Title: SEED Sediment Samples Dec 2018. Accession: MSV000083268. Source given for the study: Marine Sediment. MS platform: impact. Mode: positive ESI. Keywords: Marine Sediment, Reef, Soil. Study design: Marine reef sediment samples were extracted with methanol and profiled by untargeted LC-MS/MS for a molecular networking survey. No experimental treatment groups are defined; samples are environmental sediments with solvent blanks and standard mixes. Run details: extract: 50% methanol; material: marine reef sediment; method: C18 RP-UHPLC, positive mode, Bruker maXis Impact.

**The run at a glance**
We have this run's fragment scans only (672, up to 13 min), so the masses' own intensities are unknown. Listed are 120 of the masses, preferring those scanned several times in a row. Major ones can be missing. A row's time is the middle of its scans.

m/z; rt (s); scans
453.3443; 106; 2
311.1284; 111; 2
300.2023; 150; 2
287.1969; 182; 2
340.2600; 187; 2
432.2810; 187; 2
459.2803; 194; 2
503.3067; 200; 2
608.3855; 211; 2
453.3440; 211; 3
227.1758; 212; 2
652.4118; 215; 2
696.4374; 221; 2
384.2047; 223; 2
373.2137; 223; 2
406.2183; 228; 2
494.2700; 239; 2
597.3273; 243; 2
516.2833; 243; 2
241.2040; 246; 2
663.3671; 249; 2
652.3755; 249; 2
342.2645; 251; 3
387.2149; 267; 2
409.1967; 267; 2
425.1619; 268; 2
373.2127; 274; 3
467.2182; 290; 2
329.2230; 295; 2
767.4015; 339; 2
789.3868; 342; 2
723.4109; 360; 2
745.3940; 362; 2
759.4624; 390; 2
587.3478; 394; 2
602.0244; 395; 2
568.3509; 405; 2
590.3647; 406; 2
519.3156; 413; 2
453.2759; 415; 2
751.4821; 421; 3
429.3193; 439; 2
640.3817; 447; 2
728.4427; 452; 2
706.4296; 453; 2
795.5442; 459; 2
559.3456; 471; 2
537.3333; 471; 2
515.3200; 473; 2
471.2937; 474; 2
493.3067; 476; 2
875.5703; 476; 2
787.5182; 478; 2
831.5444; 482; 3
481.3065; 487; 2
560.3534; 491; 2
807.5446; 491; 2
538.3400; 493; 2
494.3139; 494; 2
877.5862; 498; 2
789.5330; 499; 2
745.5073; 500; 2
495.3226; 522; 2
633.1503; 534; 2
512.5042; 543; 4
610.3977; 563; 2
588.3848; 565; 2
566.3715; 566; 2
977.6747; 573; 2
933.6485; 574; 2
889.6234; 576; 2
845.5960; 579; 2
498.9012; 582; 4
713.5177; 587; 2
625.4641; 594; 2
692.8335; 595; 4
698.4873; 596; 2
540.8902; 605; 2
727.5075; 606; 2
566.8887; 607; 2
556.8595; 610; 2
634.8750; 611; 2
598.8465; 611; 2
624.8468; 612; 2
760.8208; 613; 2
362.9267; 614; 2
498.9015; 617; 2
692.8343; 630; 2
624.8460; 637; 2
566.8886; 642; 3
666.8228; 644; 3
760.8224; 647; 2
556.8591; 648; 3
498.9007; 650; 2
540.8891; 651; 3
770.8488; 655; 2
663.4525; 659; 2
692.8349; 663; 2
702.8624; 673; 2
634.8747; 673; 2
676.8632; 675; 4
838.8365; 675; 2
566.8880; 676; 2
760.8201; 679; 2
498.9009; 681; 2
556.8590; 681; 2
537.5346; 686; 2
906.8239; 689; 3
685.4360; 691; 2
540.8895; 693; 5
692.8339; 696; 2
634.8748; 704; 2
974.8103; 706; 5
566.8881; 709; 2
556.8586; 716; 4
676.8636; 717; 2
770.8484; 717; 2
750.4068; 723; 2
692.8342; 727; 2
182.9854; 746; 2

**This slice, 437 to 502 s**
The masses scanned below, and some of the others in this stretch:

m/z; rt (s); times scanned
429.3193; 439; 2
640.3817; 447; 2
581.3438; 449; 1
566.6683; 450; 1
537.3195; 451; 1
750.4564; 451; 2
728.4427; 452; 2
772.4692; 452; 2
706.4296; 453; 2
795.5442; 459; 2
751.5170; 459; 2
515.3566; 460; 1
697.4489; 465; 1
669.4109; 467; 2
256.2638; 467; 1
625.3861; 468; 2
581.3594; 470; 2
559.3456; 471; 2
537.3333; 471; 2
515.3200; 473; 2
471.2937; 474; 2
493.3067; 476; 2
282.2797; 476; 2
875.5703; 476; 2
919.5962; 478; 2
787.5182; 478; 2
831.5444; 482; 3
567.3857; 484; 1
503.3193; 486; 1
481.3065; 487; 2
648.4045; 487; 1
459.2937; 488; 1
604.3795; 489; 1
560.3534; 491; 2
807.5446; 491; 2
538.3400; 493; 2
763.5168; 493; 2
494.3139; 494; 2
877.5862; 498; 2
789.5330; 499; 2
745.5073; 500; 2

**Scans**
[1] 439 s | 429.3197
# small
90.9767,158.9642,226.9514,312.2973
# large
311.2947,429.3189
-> Ranked ion formulas (unconfirmed): C24H45O6+, score 0.10.

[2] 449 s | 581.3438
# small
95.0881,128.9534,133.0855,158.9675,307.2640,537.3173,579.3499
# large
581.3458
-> Ion formula probably C33H50NaO7+. This scan alone may not settle the call.

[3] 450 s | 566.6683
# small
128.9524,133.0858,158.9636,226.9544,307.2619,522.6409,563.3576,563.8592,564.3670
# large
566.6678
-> Likely inorganic or metal-containing ion. This scan alone may not settle the call.

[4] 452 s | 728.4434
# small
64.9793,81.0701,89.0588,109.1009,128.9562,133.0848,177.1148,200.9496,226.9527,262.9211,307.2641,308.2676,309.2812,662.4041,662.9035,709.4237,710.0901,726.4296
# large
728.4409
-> Small ions: 109.1009 C8H13+, 81.0701 C6H9+.

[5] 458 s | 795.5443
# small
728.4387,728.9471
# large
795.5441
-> Ion formula probably C39H80NaO14+. Another ion of the same compound would help confirm this.

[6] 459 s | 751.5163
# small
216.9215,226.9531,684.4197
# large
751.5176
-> Ion formula probably C37H76NaO13+. Another ion of the same compound would help confirm this.

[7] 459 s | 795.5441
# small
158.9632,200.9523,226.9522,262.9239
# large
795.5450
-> Ion formula probably C39H80NaO14+. Another ion of the same compound would help confirm this.

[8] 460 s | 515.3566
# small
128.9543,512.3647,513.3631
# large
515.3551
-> Ion formula probably C26H52NaO8+.

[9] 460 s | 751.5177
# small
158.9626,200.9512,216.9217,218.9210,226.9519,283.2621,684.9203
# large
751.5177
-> Ion formula probably C37H76NaO13+. Another ion of the same compound would help confirm this.

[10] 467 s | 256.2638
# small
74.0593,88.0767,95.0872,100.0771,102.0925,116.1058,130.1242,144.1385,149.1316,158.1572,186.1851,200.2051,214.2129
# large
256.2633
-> Composition C16H34NO+; not identified further. This scan alone may not settle the call.

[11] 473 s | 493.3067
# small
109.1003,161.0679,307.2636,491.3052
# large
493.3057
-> Ion formula probably C30H41N2O4+. This scan alone may not settle the call.

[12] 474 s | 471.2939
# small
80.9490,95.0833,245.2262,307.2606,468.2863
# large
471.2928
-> Ion formula probably C25H43O8+. This scan alone may not settle the call.

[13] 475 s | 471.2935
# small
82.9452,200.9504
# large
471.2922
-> Ion formula probably C25H43O8+. This scan alone may not settle the call.

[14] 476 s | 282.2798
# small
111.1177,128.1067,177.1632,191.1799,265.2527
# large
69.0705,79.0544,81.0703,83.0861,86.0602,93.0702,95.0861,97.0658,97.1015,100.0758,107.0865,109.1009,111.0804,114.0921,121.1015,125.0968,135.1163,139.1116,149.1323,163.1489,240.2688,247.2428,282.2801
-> A weak lead: FA 18:1 amide, C18H35NO, [M+H]+.

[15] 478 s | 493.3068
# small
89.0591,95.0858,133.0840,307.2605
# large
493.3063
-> Ion formula probably C30H41N2O4+. This scan alone may not settle the call.

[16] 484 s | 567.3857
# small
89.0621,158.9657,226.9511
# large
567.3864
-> Ion formula probably C30H56NaO8+. This scan alone may not settle the call.

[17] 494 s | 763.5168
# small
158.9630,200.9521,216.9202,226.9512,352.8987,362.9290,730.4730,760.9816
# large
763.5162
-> Ion formula probably C38H76NaO13+. This scan alone may not settle the call.

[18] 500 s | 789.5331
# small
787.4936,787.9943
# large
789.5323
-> Ion formula probably C40H78NaO13+. Another ion of the same compound would help confirm this.

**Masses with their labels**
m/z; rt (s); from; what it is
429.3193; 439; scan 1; unassigned
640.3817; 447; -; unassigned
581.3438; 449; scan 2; tentatively C33H50NaO7+, in a PEG-type series, so probably a contaminant
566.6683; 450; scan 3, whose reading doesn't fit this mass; probably a PEG-type polymer or detergent, in a series with steps of C2H4O
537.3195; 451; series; probably a PEG-type polymer or detergent, in a series with steps of C2H4O
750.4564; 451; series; probably a PEG-type polymer or detergent, in a series with steps of C2H4O
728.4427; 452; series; probably a PEG-type polymer or detergent, in a series with steps of C2H4O
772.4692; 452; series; probably a PEG-type polymer or detergent, in a series with steps of C2H4O
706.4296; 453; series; probably a PEG-type polymer or detergent, in a series with steps of C2H4O
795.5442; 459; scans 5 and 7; tentatively C39H80NaO14+
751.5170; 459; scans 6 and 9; tentatively C37H76NaO13+
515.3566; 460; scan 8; tentatively C26H52NaO8+
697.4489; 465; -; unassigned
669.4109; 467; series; probably a PEG-type polymer or detergent, in a series with steps of C2H4O
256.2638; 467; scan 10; probably C16H34NO+
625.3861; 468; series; probably a PEG-type polymer or detergent, in a series with steps of C2H4O
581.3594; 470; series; probably a PEG-type polymer or detergent, in a series with steps of C2H4O
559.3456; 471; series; probably a PEG-type polymer or detergent, in a series with steps of C2H4O
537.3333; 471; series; probably a PEG-type polymer or detergent, in a series with steps of C2H4O
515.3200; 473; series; probably a PEG-type polymer or detergent, in a series with steps of C2H4O
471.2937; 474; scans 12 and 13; tentatively C25H43O8+, in a PEG-type series, so probably a contaminant
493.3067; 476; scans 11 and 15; tentatively C30H41N2O4+
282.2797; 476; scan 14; tentatively FA 18:1 amide, C18H35NO [M+H]+, usually a lab contaminant
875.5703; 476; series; probably a PEG-type polymer or detergent, in a series with steps of C2H4O
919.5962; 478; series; probably a PEG-type polymer or detergent, in a series with steps of C2H4O
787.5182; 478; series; probably a PEG-type polymer or detergent, in a series with steps of C2H4O
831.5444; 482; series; probably a PEG-type polymer or detergent, in a series with steps of C2H4O
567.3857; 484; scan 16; tentatively C30H56NaO8+
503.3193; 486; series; probably a PEG-type polymer or detergent, in a series with steps of C2H4O
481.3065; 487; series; probably a PEG-type polymer or detergent, in a series with steps of C2H4O
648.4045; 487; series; probably a PEG-type polymer or detergent, in a series with steps of C2H4O
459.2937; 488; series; probably a PEG-type polymer or detergent, in a series with steps of C2H4O
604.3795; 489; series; probably a PEG-type polymer or detergent, in a series with steps of C2H4O
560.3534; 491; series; probably a PEG-type polymer or detergent, in a series with steps of C2H4O
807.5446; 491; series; probably a PEG-type polymer or detergent, in a series with steps of C2H4O
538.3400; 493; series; probably a PEG-type polymer or detergent, in a series with steps of C2H4O
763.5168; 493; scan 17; tentatively C38H76NaO13+, in a PEG-type series, so probably a contaminant
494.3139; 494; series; probably a PEG-type polymer or detergent, in a series with steps of C2H4O
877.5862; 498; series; probably a PEG-type polymer or detergent, in a series with steps of C2H4O
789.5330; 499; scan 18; tentatively C40H78NaO13+, in a PEG-type series, so probably a contaminant
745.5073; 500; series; probably a PEG-type polymer or detergent, in a series with steps of C2H4O